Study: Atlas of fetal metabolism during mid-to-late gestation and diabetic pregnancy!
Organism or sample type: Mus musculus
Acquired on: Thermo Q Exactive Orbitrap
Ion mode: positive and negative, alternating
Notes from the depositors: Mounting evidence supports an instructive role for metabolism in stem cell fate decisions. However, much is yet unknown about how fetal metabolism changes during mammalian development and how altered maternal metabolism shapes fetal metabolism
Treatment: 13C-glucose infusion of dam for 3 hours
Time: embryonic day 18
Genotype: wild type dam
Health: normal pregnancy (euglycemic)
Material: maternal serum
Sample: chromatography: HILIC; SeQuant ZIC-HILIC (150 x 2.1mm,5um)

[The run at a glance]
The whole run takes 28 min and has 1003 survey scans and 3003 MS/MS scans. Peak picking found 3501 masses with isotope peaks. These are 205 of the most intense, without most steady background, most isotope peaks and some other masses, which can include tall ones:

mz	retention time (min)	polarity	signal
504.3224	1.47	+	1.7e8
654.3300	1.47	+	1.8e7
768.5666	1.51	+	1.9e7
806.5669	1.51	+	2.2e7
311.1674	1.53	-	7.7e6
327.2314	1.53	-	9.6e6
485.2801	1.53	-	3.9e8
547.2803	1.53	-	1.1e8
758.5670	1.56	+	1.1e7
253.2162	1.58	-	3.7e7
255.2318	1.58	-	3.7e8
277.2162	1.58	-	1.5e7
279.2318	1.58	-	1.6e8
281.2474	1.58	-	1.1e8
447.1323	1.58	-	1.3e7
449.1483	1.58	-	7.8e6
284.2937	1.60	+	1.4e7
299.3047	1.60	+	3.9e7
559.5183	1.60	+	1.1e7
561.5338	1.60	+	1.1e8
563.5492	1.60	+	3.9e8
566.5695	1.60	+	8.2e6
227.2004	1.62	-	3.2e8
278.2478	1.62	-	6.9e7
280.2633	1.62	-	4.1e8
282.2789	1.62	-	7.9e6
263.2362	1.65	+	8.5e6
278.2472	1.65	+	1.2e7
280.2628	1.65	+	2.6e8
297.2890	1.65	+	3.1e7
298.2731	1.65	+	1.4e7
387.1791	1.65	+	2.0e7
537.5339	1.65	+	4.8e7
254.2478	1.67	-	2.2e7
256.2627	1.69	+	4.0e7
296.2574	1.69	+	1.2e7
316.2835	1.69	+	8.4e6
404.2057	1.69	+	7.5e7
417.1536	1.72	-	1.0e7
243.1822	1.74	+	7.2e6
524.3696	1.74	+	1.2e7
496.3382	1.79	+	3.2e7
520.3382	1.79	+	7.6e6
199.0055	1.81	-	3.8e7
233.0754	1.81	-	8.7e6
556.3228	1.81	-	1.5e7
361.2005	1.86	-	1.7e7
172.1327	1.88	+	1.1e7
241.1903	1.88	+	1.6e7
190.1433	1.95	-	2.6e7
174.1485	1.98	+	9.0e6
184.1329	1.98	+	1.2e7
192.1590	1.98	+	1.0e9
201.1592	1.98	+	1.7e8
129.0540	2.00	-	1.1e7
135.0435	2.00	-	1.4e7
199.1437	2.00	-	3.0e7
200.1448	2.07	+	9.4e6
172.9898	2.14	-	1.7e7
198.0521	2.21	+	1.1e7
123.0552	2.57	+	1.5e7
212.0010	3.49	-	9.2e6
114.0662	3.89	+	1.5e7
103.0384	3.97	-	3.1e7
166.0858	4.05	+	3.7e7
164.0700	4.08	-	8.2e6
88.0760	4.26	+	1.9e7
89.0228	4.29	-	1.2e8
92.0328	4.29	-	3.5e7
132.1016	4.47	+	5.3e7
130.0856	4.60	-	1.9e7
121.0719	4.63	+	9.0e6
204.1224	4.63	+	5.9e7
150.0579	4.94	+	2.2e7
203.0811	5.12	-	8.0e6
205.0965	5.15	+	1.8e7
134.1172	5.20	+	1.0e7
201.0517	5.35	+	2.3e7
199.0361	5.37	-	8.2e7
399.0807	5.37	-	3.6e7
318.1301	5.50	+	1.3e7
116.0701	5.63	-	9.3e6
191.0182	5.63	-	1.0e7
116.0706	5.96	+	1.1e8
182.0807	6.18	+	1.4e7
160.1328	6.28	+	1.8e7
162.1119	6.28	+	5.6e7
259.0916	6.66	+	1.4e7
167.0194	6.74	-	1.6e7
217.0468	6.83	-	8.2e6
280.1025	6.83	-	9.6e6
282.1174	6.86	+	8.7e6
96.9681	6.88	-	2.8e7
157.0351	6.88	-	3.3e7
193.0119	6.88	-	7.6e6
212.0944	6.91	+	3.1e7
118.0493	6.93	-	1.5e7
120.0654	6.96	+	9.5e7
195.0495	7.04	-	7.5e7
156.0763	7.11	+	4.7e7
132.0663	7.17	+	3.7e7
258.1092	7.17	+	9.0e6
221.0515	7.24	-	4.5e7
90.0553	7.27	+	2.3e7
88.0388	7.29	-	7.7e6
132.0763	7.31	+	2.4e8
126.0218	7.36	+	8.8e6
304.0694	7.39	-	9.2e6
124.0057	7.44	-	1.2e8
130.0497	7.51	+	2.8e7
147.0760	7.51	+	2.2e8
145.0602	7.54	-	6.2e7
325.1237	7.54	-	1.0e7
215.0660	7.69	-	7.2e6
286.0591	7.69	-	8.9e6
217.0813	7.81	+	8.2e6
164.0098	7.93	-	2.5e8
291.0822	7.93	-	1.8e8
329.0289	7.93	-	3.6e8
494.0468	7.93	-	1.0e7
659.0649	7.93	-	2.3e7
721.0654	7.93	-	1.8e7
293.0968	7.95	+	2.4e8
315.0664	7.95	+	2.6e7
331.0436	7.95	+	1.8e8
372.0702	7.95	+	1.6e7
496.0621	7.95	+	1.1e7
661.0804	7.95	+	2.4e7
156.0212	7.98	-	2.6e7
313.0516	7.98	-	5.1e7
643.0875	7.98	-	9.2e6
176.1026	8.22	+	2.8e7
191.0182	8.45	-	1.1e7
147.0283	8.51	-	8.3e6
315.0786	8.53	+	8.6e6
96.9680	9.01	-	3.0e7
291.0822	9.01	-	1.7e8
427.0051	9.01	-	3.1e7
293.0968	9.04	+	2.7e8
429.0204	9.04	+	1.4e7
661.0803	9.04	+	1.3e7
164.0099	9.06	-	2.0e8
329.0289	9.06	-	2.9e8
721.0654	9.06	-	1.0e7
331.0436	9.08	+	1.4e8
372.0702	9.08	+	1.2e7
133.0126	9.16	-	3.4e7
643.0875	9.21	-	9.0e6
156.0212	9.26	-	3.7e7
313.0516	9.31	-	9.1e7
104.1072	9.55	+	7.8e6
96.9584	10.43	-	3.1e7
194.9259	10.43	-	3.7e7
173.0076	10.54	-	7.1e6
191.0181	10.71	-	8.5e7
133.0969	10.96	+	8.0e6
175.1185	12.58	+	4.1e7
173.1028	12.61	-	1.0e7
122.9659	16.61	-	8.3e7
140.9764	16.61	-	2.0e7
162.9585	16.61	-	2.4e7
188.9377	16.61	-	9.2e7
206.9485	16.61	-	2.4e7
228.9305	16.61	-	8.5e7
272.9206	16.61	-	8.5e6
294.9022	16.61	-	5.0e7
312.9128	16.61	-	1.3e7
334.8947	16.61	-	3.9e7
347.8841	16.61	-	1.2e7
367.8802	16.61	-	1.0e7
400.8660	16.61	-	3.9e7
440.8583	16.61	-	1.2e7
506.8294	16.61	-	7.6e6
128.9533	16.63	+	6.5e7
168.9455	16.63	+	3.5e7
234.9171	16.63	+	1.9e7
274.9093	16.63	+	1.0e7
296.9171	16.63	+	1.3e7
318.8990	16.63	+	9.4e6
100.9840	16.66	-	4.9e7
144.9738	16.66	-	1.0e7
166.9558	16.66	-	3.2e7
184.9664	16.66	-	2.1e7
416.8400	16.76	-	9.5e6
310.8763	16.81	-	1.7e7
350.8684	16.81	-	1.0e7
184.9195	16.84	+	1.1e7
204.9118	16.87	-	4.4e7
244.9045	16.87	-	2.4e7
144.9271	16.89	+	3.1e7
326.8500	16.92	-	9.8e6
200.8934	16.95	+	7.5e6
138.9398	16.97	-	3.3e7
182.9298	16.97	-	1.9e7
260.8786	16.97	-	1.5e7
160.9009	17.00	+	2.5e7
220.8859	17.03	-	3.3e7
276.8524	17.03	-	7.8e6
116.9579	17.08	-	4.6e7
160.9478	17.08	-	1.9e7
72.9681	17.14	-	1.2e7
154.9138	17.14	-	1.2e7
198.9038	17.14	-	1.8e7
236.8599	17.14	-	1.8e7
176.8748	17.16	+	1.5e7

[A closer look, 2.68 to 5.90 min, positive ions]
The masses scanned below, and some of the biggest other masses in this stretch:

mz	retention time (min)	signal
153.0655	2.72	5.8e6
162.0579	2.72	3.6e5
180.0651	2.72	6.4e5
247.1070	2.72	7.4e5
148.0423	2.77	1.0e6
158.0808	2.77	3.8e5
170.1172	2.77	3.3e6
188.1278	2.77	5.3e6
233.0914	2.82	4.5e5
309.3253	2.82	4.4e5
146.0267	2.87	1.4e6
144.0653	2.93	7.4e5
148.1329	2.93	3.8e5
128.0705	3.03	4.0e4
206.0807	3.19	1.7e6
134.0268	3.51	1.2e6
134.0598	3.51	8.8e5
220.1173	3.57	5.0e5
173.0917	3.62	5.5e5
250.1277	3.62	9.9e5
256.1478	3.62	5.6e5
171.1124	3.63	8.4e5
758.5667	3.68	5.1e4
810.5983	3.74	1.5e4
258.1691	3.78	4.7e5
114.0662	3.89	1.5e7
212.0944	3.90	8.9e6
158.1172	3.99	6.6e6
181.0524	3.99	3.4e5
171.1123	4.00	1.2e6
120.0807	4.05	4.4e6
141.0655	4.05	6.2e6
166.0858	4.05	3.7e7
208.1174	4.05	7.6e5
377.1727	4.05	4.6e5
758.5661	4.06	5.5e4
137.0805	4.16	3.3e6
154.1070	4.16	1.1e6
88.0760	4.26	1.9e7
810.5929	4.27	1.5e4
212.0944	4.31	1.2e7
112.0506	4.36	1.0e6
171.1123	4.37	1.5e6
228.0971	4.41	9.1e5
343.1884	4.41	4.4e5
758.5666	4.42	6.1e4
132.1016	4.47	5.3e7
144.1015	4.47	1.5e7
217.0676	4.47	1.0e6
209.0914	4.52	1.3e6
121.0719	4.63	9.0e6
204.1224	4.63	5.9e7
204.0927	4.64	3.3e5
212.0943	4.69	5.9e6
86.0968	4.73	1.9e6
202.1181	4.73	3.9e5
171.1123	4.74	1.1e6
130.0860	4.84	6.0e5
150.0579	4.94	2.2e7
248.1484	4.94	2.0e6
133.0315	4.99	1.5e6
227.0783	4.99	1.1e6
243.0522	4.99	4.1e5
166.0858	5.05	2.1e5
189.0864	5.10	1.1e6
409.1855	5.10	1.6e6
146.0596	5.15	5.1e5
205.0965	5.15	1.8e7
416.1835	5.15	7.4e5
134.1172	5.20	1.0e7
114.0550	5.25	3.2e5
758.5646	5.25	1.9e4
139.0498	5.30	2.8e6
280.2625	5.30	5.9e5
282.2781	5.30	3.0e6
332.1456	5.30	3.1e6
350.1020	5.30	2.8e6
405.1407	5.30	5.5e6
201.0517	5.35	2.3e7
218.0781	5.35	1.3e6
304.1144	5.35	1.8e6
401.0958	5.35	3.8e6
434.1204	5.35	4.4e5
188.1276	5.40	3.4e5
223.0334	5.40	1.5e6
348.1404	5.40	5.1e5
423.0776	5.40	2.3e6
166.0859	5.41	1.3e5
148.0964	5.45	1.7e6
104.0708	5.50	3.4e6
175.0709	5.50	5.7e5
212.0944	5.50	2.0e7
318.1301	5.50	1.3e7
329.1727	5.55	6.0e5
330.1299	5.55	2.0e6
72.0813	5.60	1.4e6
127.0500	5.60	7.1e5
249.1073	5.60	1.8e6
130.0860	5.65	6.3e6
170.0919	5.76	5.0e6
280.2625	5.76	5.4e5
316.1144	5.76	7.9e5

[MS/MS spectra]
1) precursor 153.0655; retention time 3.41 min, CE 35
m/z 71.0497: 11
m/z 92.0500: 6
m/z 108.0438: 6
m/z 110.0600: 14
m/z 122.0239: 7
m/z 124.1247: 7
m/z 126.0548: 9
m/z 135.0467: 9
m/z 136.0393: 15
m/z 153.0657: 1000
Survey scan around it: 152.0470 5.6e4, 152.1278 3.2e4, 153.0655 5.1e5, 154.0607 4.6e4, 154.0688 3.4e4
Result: [M+H]+ of C7H8N2O2; best candidate, uncertain: N1-Methyl-2-pyridone-5-carboxamide, Cn1cc(C(N)=O)ccc1=O. Confidence 0.55. Likely class: Pyridines and derivatives.
Candidates for C7H8N2O2 [M+H]+, with the chance of each: N1-Methyl-2-pyridone-5-carboxamide, Cn1cc(C(N)=O)ccc1=O: 0.55; something else: 0.45
Peaks: 71.0497 C4H7O+; 92.0500 C6H6N+; 108.0438 C6H6NO+; 110.0600 C6H8NO+; 122.0239 C6H4NO2+; 126.0548 C6H8NO2+; 136.0393 C7H6NO2+; 153.0657 C7H9N2O2+ (precursor)

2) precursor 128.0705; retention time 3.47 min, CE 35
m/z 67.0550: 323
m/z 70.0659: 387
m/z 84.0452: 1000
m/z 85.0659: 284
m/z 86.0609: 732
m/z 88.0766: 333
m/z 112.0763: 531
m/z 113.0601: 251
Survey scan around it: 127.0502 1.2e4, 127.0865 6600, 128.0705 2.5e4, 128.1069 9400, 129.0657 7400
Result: Ion formula C6H10NO2+; adduct and structure open. Confidence 0.92.
Candidates for C6H9NO2 [M+H]+, with the chance of each: N-acetyl-N-ethenylacetamide, C=CN(C(C)=O)C(C)=O: 0.24; something else: 0.76
Peaks: 67.0550 C5H7+; 70.0659 C4H8N+; 84.0452 C4H6NO+; 85.0659 C5H9O+; 86.0609 C4H8NO+

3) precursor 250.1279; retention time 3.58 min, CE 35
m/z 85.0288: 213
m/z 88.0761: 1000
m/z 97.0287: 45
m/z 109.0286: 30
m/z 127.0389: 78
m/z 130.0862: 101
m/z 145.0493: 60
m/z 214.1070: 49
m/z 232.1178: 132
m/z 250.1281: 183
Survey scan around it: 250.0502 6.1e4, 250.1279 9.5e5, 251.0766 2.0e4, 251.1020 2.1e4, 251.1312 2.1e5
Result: Likely formula C10H19NO6 ([M+H]+, ion C10H20NO6+). Confidence 0.92.
Candidates for C10H19NO6 [M+H]+, with the chance of each: 2-(hydroxymethyl)-6-morpholin-4-yloxane-3,4,5-triol, OCC1OC(N2CCOCC2)C(O)C(O)C1O: 0.09; N-[3,4,5-trihydroxy-6-(hydroxymethyl)oxan-2-yl]butanamide, CCCC(=O)NC1OC(CO)C(O)C(O)C1O: 0.03; something else: 0.88
Peaks: 85.0288 C4H5O2+; 88.0761 C4H10NO+; 97.0287 C5H5O2+; 127.0389 C6H7O3+; 130.0862 C6H12NO2+; 145.0493 C6H9O4+; 214.1070 C10H16NO4+; 232.1178 C10H18NO5+; 250.1281 C10H20NO6+ (precursor)

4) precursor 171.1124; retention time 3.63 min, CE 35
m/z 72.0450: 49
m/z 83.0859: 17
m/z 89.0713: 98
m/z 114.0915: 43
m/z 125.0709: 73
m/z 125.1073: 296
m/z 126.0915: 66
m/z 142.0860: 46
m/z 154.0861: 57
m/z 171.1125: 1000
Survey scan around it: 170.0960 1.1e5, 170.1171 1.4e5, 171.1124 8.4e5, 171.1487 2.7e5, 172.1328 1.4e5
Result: Ion formula C8H15N2O2+; adduct and structure open. Confidence 0.99.
Candidates for C8H14N2O2 [M+H]+, with the chance of each: 1,5-diazecane-2,6-dione, O=C1CCCCNC(=O)CCN1: 0.10; something else: 0.90
Peaks: 72.0450 C3H6NO+; 83.0859 C6H11+; 89.0713 C3H9N2O+; 114.0915 C6H12NO+; 125.0709 C6H9N2O+; 125.1073 C7H13N2+; 126.0915 C7H12NO+; 142.0860 C7H12NO2+; 154.0861 C8H12NO2+; 171.1125 C8H15N2O2+ (precursor)

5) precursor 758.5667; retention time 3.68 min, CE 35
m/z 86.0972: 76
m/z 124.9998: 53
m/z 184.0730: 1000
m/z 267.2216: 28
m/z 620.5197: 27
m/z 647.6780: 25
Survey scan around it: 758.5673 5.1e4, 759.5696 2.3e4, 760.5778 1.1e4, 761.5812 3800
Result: Lipid: PC 34:2 (C42H80NO8P, [M+H]+). Sum composition; the individual chains are not resolved.
Peaks: 86.0972 C5H12N+; 124.9998 C2H6O4P+; 184.0730 C5H15NO4P+

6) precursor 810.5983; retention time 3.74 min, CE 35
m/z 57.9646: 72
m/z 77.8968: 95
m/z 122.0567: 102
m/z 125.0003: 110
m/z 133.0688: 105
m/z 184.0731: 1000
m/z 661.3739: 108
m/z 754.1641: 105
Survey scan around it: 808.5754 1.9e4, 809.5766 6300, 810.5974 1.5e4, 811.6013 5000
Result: Level 3: PC 38:4 | C46H84NO8P | [M+H]+.
Peaks: 125.0003 C2H6O4P+; 184.0731 C5H15NO4P+

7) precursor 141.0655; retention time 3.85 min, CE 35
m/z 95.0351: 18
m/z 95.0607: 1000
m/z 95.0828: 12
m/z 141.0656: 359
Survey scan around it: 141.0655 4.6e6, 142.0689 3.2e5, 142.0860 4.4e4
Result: Likely formula C6H8N2O2 ([M+H]+, ion C6H9N2O2+). Confidence 0.99.
Candidates for C6H8N2O2 [M+H]+, with the chance of each: Methylimidazoleacetic acid, Cn1cnc(CC(=O)O)c1: 0.26; something else: 0.74
Peaks: 95.0607 C5H7N2+; 141.0656 C6H9N2O2+ (precursor)

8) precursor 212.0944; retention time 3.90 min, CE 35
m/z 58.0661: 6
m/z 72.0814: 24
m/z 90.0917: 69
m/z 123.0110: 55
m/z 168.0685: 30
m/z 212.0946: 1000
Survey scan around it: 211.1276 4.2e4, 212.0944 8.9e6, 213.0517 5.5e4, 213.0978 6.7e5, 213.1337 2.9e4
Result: Ion formula C7H18NO4S+; adduct and structure open. Confidence 1.00. Likely class: Organic sulfonic acids and derivatives.
Peaks: 58.0661 C3H8N+; 72.0814 C4H10N+; 90.0917 C4H12NO+; 123.0110 C3H7O3S+; 168.0685 C5H14NO3S+; 212.0946 C7H18NO4S+ (precursor)

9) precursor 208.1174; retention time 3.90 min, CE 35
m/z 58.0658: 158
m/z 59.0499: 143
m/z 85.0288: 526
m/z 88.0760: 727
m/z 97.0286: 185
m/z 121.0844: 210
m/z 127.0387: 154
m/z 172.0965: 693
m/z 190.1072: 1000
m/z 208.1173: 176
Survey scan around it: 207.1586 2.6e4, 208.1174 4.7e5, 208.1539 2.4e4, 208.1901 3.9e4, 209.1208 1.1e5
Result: Likely formula C8H17NO5 ([M+H]+, ion C8H18NO5+). Confidence 0.99. Likely class: Organooxygen compounds.
Candidates for C8H17NO5 [M+H]+, with the chance of each: 2-(ethylamino)-6-(hydroxymethyl)oxane-3,4,5-triol, CCNC1OC(CO)C(O)C(O)C1O: 0.15; 3-(ethylamino)-6-(hydroxymethyl)oxane-2,4,5-triol, CCNC1C(O)OC(CO)C(O)C1O: 0.09; 2-(ethylamino)-3,4,5,6-tetrahydroxyhexanal, CCNC(C=O)C(O)C(O)C(O)CO: 0.05; something else: 0.71
Peaks: 58.0658 C3H8N+; 59.0499 C3H7O+; 85.0288 C4H5O2+; 88.0760 C4H10NO+; 97.0286 C5H5O2+; 127.0387 C6H7O3+; 172.0965 C8H14NO3+; 190.1072 C8H16NO4+; 208.1173 C8H18NO5+ (precursor)

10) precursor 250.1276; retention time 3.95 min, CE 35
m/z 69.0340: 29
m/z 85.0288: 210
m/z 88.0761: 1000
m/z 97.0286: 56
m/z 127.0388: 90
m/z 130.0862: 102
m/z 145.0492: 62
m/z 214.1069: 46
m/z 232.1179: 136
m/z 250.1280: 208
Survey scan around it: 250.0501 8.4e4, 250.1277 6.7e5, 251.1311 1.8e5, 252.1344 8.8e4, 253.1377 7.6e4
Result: Likely formula C10H19NO6 ([M+H]+, ion C10H20NO6+). Confidence 0.92.
Candidates for C10H19NO6 [M+H]+, with the chance of each: 2-(hydroxymethyl)-6-morpholin-4-yloxane-3,4,5-triol, OCC1OC(N2CCOCC2)C(O)C(O)C1O: 0.09; N-[3,4,5-trihydroxy-6-(hydroxymethyl)oxan-2-yl]butanamide, CCCC(=O)NC1OC(CO)C(O)C(O)C1O: 0.03; something else: 0.88
Peaks: 85.0288 C4H5O2+; 88.0761 C4H10NO+; 97.0286 C5H5O2+; 127.0388 C6H7O3+; 130.0862 C6H12NO2+; 145.0492 C6H9O4+; 214.1069 C10H16NO4+; 232.1179 C10H18NO5+; 250.1280 C10H20NO6+ (precursor)

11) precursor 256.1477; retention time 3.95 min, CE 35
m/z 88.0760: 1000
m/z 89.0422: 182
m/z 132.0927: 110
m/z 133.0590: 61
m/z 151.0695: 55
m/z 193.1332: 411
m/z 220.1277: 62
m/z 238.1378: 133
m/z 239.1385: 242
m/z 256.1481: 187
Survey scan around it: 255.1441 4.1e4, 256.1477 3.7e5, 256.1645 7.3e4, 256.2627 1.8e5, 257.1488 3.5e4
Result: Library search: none. Candidate ion formulas, none certain: C12H22N3OS+, score 0.18. Neutral losses: H2O to 238.1378. Low-mass fragments fit 88.0760 C4H10NO+.

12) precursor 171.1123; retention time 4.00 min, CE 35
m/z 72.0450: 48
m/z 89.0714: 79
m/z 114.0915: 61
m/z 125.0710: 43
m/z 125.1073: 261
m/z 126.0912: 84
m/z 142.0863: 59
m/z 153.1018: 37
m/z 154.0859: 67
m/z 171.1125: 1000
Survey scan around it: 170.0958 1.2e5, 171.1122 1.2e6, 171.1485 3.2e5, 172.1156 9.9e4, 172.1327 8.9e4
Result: Ion formula C8H15N2O2+; adduct and structure open. Confidence 0.99.
Candidates for C8H14N2O2 [M+H]+, with the chance of each: 1,5-diazecane-2,6-dione, O=C1CCCCNC(=O)CCN1: 0.10; something else: 0.90
Peaks: 72.0450 C3H6NO+; 89.0714 C3H9N2O+; 114.0915 C6H12NO+; 125.0710 C6H9N2O+; 125.1073 C7H13N2+; 126.0912 C7H12NO+; 142.0863 C7H12NO2+; 153.1018 C8H13N2O+; 154.0859 C8H12NO2+; 171.1125 C8H15N2O2+ (precursor)

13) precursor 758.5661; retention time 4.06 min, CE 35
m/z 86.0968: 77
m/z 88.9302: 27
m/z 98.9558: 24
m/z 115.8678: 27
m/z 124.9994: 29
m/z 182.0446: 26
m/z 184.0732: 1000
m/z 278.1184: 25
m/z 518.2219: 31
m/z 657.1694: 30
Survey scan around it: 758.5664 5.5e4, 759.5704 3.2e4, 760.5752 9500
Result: Level 3: PC 34:2 | C42H80NO8P | [M+H]+.
Peaks: 86.0968 C5H12N+; 184.0732 C5H15NO4P+

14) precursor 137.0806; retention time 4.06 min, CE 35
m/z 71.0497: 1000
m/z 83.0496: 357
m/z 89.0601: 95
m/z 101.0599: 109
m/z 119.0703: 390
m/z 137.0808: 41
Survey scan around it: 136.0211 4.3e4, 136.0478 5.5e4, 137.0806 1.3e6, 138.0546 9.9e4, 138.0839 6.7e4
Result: Ion formula C5H13O4+; adduct and structure open. Confidence 1.00.
Peaks: 71.0497 C4H7O+; 83.0496 C5H7O+; 89.0601 C4H9O2+; 101.0599 C5H9O2+; 119.0703 C5H11O3+; 137.0808 C5H13O4+ (precursor)

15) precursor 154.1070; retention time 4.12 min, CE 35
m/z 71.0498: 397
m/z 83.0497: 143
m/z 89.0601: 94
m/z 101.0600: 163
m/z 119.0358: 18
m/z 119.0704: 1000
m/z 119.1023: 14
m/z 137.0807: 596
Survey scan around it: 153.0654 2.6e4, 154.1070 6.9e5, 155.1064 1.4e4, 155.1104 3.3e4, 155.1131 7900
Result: [M+NH4]+ of C5H12O4, probably Pentaerythritol, OCC(CO)(CO)CO. Confidence 0.74. Likely class: Organooxygen compounds.
Candidates for C5H12O4 [M+NH4]+, with the chance of each: Pentaerythritol, OCC(CO)(CO)CO: 0.74; 2-Methylerythritol, CC(O)(CO)C(O)CO: 0.03; something else: 0.23
Peaks: 71.0498 C4H7O+; 83.0497 C5H7O+; 89.0601 C4H9O2+; 101.0600 C5H9O2+; 119.0704 C5H11O3+; 137.0807 C5H13O4+

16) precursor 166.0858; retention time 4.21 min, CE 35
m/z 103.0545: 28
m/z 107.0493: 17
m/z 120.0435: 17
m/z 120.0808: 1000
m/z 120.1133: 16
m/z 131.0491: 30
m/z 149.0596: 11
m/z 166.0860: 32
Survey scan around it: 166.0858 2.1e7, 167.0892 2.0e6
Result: Neutral formula C9H11NO2 ([M+H]+); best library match Phenylalanine, SMILES NC(Cc1ccccc1)C(=O)O.
Peaks: 103.0545 C8H7+; 107.0493 C7H7O+; 120.0808 C8H10N+; 131.0491 C9H7O+; 149.0596 C9H9O2+; 166.0860 C9H12NO2+ (precursor)

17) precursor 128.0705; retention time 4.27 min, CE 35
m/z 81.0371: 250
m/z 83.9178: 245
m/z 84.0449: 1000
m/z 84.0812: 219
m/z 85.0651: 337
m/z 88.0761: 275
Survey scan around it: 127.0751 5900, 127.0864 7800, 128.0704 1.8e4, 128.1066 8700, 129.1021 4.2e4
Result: Ion formula C6H10NO2+; adduct and structure open. Confidence 0.99.
Peaks: 84.0449 C4H6NO+; 84.0812 C5H10N+; 85.0651 C5H9O+

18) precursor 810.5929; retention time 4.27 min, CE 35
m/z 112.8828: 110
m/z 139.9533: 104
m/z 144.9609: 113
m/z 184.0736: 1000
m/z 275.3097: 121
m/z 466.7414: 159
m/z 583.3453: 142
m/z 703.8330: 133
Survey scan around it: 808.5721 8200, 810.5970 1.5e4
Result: Fragments are those of a phosphatidylcholine. Mass fits PC 38:4, C46H84NO8P, as [M+H]+. Sum composition; the individual chains are not resolved.
Peaks: 184.0736 C5H15NO4P+

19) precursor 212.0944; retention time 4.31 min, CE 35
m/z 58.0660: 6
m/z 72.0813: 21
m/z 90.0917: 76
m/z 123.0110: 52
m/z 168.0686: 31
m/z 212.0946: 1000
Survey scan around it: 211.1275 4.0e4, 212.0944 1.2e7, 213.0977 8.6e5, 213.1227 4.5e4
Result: Ion formula C7H18NO4S+; adduct and structure open. Confidence 1.00. Likely class: Organic sulfonic acids and derivatives.
Peaks: 58.0660 C3H8N+; 72.0813 C4H10N+; 90.0917 C4H12NO+; 123.0110 C3H7O3S+; 168.0686 C5H14NO3S+; 212.0946 C7H18NO4S+ (precursor)

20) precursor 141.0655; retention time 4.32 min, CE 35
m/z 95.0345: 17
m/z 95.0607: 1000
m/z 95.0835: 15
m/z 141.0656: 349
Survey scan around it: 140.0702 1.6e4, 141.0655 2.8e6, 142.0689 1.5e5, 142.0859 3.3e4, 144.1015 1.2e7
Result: Likely formula C6H8N2O2 ([M+H]+, ion C6H9N2O2+). Confidence 0.99.
Candidates for C6H8N2O2 [M+H]+, with the chance of each: Methylimidazoleacetic acid, Cn1cnc(CC(=O)O)c1: 0.26; something else: 0.74
Peaks: 95.0607 C5H7N2+; 141.0656 C6H9N2O2+ (precursor)

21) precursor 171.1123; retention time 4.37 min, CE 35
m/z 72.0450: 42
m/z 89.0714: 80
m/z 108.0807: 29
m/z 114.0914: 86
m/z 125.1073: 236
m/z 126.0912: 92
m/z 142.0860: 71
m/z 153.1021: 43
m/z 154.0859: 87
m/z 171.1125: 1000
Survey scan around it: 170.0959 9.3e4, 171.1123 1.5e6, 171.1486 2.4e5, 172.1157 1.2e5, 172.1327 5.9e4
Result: Ion formula C8H15N2O2+; adduct and structure open. Confidence 0.99.
Candidates for C8H14N2O2 [M+H]+, with the chance of each: 1,5-diazecane-2,6-dione, O=C1CCCCNC(=O)CCN1: 0.10; something else: 0.90
Peaks: 72.0450 C3H6NO+; 89.0714 C3H9N2O+; 108.0807 C7H10N+; 114.0914 C6H12NO+; 125.1073 C7H13N2+; 126.0912 C7H12NO+; 142.0860 C7H12NO2+; 153.1021 C8H13N2O+; 154.0859 C8H12NO2+; 171.1125 C8H15N2O2+ (precursor)

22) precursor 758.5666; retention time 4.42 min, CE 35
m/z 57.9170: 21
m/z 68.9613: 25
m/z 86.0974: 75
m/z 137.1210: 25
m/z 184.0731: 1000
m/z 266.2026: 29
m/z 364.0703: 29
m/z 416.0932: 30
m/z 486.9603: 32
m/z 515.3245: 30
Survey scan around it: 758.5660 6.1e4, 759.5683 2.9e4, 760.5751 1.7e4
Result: Level 3: PC 34:2 | C42H80NO8P | [M+H]+.
Peaks: 86.0974 C5H12N+; 184.0731 C5H15NO4P+

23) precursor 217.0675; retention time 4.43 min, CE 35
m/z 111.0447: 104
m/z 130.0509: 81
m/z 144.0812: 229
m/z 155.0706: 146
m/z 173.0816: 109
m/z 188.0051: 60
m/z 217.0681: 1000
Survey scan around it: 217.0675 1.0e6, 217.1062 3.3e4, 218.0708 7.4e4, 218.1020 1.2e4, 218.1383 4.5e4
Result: Tentative composition C7H14NaO6+. The call may need more than this one scan.

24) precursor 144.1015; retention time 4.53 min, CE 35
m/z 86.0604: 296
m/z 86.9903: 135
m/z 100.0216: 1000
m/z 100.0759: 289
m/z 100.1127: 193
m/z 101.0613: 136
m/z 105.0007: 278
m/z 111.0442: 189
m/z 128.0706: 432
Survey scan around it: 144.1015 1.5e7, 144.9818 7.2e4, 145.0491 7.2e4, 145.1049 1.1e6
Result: Ion formula C7H14NO2+; adduct and structure open. A better scan would help confirm this. Much of the strong signal is not assigned to this ion.

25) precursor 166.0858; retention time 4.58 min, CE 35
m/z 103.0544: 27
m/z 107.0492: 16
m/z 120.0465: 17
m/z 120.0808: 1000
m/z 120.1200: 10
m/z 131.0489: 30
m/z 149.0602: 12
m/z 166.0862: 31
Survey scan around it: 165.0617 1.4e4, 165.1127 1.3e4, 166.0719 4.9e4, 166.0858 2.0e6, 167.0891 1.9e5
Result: [M+H]+ of C9H11NO2: Phenylalanine, NC(Cc1ccccc1)C(=O)O. Confidence 0.93. Likely class: Carboxylic acids and derivatives.
Candidates for C9H11NO2 [M+H]+, with the chance of each: Phenylalanine, NC(Cc1ccccc1)C(=O)O: 0.93; something else: 0.07
Peaks: 120.0808 C8H10N+ phenylalanine immonium; 166.0862 C9H12NO2+ (precursor)

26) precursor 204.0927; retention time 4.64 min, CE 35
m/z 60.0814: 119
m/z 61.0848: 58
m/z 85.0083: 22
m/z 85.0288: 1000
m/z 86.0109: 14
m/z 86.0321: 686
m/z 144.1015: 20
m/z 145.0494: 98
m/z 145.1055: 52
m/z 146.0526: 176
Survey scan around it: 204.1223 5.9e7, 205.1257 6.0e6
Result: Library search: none. No confident formula. The spectrum may be mixed.

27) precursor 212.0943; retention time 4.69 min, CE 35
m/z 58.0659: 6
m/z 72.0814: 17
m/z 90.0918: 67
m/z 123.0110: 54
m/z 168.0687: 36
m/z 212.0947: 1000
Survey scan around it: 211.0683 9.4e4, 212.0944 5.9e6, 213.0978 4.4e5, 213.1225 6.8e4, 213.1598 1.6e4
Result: Ion formula C7H18NO4S+; adduct and structure open. Confidence 1.00. Likely class: Organic sulfonic acids and derivatives.
Peaks: 58.0659 C3H8N+; 72.0814 C4H10N+; 90.0918 C4H12NO+; 123.0110 C3H7O3S+; 168.0687 C5H14NO3S+; 212.0947 C7H18NO4S+ (precursor)

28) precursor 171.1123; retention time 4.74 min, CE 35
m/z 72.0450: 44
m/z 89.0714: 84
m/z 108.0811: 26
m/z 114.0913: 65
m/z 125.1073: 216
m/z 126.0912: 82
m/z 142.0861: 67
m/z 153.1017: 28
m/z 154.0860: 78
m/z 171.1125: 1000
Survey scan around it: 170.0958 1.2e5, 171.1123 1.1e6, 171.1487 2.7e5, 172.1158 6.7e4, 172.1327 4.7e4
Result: Ion formula C8H15N2O2+; adduct and structure open. Confidence 0.99.
Candidates for C8H14N2O2 [M+H]+, with the chance of each: 1,5-diazecane-2,6-dione, O=C1CCCCNC(=O)CCN1: 0.10; something else: 0.90
Peaks: 72.0450 C3H6NO+; 89.0714 C3H9N2O+; 108.0811 C7H10N+; 114.0913 C6H12NO+; 125.1073 C7H13N2+; 126.0912 C7H12NO+; 142.0861 C7H12NO2+; 153.1017 C8H13N2O+; 154.0860 C8H12NO2+; 171.1125 C8H15N2O2+ (precursor)

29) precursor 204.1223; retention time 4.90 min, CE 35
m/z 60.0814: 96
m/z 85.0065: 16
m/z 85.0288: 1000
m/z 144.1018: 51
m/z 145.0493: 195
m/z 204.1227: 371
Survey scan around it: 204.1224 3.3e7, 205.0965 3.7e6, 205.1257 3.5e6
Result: Ion formula C9H18NO4+; adduct and structure open. Confidence 1.00. Likely class: Carboxylic acids and derivatives.
Peaks: 60.0814 C3H10N+; 85.0288 C4H5O2+; 144.1018 C7H14NO2+; 145.0493 C6H9O4+; 204.1227 C9H18NO4+ (precursor)

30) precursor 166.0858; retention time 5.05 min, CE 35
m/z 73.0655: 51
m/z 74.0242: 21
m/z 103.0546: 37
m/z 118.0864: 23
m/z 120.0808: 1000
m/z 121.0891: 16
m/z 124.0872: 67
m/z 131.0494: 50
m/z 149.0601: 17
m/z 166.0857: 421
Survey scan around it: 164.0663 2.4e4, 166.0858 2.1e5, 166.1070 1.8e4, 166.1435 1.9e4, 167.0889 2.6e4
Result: [M+H]+ of C9H11NO2: Phenylalanine, NC(Cc1ccccc1)C(=O)O. Confidence 0.92. Likely class: Carboxylic acids and derivatives.
Candidates for C9H11NO2 [M+H]+, with the chance of each: Phenylalanine, NC(Cc1ccccc1)C(=O)O: 0.92; something else: 0.08
Peaks: 73.0655 C4H9O+; 120.0808 C8H10N+ phenylalanine immonium; 131.0494 C9H7O+; 166.0857 C9H12NO2+ (precursor)

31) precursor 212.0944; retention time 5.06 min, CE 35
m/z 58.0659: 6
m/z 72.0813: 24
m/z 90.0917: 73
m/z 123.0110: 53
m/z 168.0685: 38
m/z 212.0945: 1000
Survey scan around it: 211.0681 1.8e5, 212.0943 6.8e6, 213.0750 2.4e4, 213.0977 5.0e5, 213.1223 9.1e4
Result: Ion formula C7H18NO4S+; adduct and structure open. Confidence 1.00. Likely class: Organic sulfonic acids and derivatives.
Peaks: 58.0659 C3H8N+; 72.0813 C4H10N+; 90.0917 C4H12NO+; 123.0110 C3H7O3S+; 168.0685 C5H14NO3S+; 212.0945 C7H18NO4S+ (precursor)

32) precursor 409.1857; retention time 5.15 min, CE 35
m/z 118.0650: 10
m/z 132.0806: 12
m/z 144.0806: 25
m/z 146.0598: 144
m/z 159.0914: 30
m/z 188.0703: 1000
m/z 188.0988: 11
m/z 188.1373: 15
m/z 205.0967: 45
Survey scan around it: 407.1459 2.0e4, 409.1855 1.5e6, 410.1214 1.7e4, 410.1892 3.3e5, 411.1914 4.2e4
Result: Ion formula C22H25N4O4+; adduct and structure open. Confidence 0.99. Likely class: Indoles and derivatives.
Peaks: 146.0598 C9H8NO+; 188.0703 C11H10NO2+; 205.0967 C11H13N2O2+

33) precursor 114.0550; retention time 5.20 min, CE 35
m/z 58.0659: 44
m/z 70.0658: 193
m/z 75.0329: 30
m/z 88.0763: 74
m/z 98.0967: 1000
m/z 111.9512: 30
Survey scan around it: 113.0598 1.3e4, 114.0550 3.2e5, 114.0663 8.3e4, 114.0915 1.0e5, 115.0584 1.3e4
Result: Tentative composition C5H8NO2+. May be an in-source fragment. Much of the strong signal is not assigned to this ion.

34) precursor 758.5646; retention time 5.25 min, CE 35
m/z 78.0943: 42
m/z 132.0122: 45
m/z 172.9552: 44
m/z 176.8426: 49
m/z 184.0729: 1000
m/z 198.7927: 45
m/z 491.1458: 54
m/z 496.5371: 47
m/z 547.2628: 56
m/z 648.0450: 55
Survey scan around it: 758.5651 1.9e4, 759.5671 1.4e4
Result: Lipid: PC 34:2 (C42H80NO8P, [M+H]+). Sum composition; the individual chains are not resolved.
Peaks: 184.0729 C5H15NO4P+

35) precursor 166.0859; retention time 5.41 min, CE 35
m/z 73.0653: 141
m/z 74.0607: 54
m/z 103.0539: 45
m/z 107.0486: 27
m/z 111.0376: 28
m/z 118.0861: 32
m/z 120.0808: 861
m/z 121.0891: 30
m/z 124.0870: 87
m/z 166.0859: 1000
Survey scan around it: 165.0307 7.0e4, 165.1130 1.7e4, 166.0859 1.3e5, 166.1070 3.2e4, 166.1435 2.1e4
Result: [M+H]+ of C9H11NO2: Phenylalanine, NC(Cc1ccccc1)C(=O)O. Confidence 0.91. Likely class: Carboxylic acids and derivatives.
Candidates for C9H11NO2 [M+H]+, with the chance of each: Phenylalanine, NC(Cc1ccccc1)C(=O)O: 0.91; something else: 0.09
Peaks: 73.0653 C4H9O+; 74.0607 C3H8NO+; 103.0539 C8H7+; 120.0808 C8H10N+ phenylalanine immonium; 166.0859 C9H12NO2+ (precursor)

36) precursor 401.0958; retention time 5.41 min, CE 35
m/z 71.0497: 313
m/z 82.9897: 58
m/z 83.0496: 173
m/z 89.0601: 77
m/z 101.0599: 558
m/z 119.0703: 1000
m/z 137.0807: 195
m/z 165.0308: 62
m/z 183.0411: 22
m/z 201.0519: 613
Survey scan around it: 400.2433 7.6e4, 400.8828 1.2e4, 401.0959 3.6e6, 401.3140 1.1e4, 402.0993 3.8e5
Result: Ion formula C10H27O12P2+; adduct and structure open. Confidence 0.91.
Peaks: 71.0497 C4H7O+; 82.9897 H4O3P+; 83.0496 C5H7O+; 89.0601 C4H9O2+; 101.0599 C5H9O2+; 119.0703 C5H11O3+; 137.0807 C5H13O4+; 165.0308 C5H10O4P+; 201.0519 C5H14O6P+

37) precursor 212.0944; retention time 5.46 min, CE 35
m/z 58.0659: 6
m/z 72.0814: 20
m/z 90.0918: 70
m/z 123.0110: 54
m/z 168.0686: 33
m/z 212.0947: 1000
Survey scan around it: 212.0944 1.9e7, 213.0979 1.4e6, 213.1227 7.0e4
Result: Ion formula C7H18NO4S+; adduct and structure open. Confidence 1.00. Likely class: Organic sulfonic acids and derivatives.
Peaks: 58.0659 C3H8N+; 72.0814 C4H10N+; 90.0918 C4H12NO+; 123.0110 C3H7O3S+; 168.0686 C5H14NO3S+; 212.0947 C7H18NO4S+ (precursor)

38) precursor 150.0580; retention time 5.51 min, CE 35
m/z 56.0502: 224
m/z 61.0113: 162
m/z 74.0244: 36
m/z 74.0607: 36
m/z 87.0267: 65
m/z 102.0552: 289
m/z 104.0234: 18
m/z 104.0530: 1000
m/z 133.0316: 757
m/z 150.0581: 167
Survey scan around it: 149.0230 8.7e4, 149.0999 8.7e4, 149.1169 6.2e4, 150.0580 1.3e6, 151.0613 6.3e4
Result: Level 2: Methionine | C5H11NO2S | [M+H]+ | CSCCC(N)C(=O)O.
Peaks: 56.0502 C3H6N+; 61.0113 C2H5S+; 74.0244 C2H4NO2+; 74.0607 C3H8NO+; 87.0267 C4H7S+; 102.0552 C4H8NO2+; 104.0530 C4H10NS+; 133.0316 C5H9O2S+; 150.0581 C5H12NO2S+ (precursor)

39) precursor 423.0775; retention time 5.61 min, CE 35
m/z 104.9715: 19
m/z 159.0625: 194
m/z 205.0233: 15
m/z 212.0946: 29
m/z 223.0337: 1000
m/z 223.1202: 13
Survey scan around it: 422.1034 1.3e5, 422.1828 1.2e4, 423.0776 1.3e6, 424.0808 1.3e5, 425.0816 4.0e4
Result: [2M+Na]+ of C5H13O6P; best candidate, uncertain: OCC(CO)(CO)COP(O)O. This ion alone may not settle the call. Confidence 0.67.
Peaks: 159.0625 C5H12NaO4+; 223.0337 C5H13NaO6P+

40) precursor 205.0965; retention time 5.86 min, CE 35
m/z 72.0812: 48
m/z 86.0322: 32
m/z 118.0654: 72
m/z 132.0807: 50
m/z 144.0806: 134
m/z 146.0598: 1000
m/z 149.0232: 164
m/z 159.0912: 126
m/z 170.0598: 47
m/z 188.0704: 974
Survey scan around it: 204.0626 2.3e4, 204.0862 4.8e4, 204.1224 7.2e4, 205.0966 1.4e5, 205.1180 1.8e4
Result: [M+H]+, C11H12N2O2, NC(Cc1c[nH]c2ccccc12)C(=O)O, Tryptophan [level 2] Could also be O=C(O)CNCc1c[nH]c2ccccc12.
Peaks: 118.0654 C8H8N+; 132.0807 C9H10N+; 144.0806 C10H10N+; 146.0598 C9H8NO+; 159.0912 C10H11N2+; 170.0598 C11H8NO+; 188.0704 C11H10NO2+

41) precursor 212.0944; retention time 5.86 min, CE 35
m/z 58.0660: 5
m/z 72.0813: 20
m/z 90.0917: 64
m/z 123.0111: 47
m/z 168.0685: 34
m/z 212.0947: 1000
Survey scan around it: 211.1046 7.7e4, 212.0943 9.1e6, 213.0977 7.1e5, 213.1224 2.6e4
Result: Ion formula C7H18NO4S+; adduct and structure open. Confidence 1.00. Likely class: Organic sulfonic acids and derivatives.
Peaks: 58.0660 C3H8N+; 72.0813 C4H10N+; 90.0917 C4H12NO+; 123.0111 C3H7O3S+; 168.0685 C5H14NO3S+; 212.0947 C7H18NO4S+ (precursor)

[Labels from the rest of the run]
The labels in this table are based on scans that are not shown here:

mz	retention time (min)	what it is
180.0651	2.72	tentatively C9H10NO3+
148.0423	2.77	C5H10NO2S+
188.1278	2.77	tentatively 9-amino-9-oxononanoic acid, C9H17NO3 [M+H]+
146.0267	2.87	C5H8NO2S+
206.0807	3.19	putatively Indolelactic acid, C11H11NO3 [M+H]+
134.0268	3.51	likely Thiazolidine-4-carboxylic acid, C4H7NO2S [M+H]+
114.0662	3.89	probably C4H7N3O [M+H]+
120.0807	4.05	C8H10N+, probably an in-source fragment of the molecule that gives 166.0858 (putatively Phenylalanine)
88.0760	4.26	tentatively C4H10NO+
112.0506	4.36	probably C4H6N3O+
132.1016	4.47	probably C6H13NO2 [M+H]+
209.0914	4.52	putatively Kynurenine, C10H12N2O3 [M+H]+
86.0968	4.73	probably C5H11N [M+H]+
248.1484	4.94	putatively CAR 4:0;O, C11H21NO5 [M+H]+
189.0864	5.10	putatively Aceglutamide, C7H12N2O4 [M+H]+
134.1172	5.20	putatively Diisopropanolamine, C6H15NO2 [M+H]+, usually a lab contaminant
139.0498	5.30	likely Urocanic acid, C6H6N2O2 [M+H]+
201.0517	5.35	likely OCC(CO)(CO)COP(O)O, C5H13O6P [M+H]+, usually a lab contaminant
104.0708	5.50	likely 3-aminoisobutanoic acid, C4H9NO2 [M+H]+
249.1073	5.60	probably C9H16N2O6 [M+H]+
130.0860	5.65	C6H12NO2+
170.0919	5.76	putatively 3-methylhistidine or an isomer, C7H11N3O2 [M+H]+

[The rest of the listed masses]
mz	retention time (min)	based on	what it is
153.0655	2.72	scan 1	tentatively N1-Methyl-2-pyridone-5-carboxamide, C7H8N2O2 [M+H]+
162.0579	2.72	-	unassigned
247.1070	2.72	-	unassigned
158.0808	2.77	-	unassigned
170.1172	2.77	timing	probably [M+H-H2O]+ of the molecule that gives 188.1278 (tentatively 9-amino-9-oxononanoic acid)
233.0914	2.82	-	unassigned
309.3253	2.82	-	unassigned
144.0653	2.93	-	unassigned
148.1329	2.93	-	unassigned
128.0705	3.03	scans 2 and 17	C6H10NO2+
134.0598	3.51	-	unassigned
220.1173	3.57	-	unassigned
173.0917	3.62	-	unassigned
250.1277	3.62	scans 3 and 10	probably C10H19NO6 [M+H]+
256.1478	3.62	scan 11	unassigned
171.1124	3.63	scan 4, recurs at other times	C8H15N2O2+ (perhaps background, or a peak's tail)
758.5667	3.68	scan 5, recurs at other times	PC 34:2, C42H80NO8P [M+H]+ (perhaps background, or a peak's tail)
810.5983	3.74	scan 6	PC 38:4, C46H84NO8P [M+H]+
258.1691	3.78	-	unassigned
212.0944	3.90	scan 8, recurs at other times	C7H18NO4S+ (perhaps background, or a peak's tail)
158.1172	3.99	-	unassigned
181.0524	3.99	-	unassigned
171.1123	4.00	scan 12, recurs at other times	C8H15N2O2+ (perhaps background, or a peak's tail)
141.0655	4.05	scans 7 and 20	probably C6H8N2O2 [M+H]+
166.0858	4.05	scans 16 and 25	putatively Phenylalanine, C9H11NO2 [M+H]+
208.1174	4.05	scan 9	probably C8H17NO5 [M+H]+
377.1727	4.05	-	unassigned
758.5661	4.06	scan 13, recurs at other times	PC 34:2, C42H80NO8P [M+H]+ (perhaps background, or a peak's tail)
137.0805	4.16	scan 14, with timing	probably [M+H]+ of the molecule that gives 154.1070 (likely Pentaerythritol)
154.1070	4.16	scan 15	likely Pentaerythritol, C5H12O4 [M+NH4]+
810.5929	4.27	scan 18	PC 38:4, C46H84NO8P [M+H]+
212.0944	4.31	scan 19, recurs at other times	C7H18NO4S+ (perhaps background, or a peak's tail)
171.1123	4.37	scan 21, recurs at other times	C8H15N2O2+ (perhaps background, or a peak's tail)
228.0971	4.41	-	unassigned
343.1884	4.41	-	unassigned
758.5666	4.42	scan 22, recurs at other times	PC 34:2, C42H80NO8P [M+H]+ (perhaps background, or a peak's tail)
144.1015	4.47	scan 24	probably C7H14NO2+ (the spectrum may be mixed)
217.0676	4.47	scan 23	tentatively C7H14NaO6+
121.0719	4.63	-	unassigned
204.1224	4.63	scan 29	C9H18NO4+
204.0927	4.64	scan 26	unassigned
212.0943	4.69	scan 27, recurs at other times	C7H18NO4S+ (perhaps background, or a peak's tail)
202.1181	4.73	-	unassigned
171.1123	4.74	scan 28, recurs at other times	C8H15N2O2+ (perhaps background, or a peak's tail)
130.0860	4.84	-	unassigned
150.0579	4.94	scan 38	putatively Methionine, C5H11NO2S [M+H]+
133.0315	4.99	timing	probably [M+H-NH3]+ of the molecule that gives 150.0579 (putatively Methionine)
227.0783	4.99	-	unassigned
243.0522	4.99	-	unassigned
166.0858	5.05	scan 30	Phenylalanine, C9H11NO2 [M+H]+
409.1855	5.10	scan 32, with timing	probably [2M+H]+ of the molecule that gives 205.0965 (putatively Tryptophan or an isomer)
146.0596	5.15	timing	probably an in-source fragment of the molecule that gives 205.0965 (putatively Tryptophan or an isomer)
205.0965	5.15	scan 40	putatively Tryptophan or an isomer, C11H12N2O2 [M+H]+
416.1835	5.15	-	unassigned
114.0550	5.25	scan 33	tentatively C5H8NO2+ (the spectrum may be mixed)
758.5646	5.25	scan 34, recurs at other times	PC 34:2, C42H80NO8P [M+H]+ (perhaps background, or a peak's tail)
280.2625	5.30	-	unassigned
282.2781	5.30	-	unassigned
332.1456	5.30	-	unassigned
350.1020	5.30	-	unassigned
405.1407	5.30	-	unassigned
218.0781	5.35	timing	probably [M+NH4]+ of the molecule that gives 201.0517 (likely OCC(CO)(CO)COP(O)O), usually a lab contaminant
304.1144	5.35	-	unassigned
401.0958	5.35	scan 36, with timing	probably [2M+H]+ of the molecule that gives 201.0517 (likely OCC(CO)(CO)COP(O)O), usually a lab contaminant
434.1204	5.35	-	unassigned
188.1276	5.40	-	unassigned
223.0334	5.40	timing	probably [M+Na]+ of the molecule that gives 201.0517 (likely OCC(CO)(CO)COP(O)O), usually a lab contaminant
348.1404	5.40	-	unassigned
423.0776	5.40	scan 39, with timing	probably [2M+Na]+ of the molecule that gives 201.0517 (likely OCC(CO)(CO)COP(O)O), usually a lab contaminant
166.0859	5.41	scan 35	Phenylalanine, C9H11NO2 [M+H]+
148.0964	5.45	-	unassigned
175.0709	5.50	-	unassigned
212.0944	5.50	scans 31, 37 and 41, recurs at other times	C7H18NO4S+ (perhaps background, or a peak's tail)
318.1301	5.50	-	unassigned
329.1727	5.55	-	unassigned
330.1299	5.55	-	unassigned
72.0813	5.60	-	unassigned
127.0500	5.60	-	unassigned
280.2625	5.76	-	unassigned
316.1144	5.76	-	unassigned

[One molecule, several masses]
- At 2.77 min, 2 masses probably come from one molecule, tentatively 9-amino-9-oxononanoic acid (C9H17NO3): 188.1278 [M+H]+ and 170.1172 [M+H-H2O]+.
- At 4.05 min, 2 masses probably come from one molecule, putatively Phenylalanine (C9H11NO2): 166.0858 [M+H]+ and 120.0807 fragment.
- At 4.16 min, 2 masses probably come from one molecule, likely Pentaerythritol (C5H12O4): 154.1070 [M+NH4]+ and 137.0805 [M+H]+.
- At 4.94 min, 2 masses probably come from one molecule, putatively Methionine (C5H11NO2S): 150.0579 [M+H]+ and 133.0315 [M+H-NH3]+.
- At 5.15 min, 3 masses probably come from one molecule, putatively Tryptophan or an isomer (C11H12N2O2): 205.0965 [M+H]+, 409.1855 [2M+H]+ and 146.0596 fragment.
- At 5.35 min, 5 masses probably come from one molecule, likely OCC(CO)(CO)COP(O)O (C5H13O6P), usually a lab contaminant: 201.0517 [M+H]+, 223.0334 [M+Na]+, 218.0781 [M+NH4]+, 401.0958 [2M+H]+ and 423.0776 [2M+Na]+.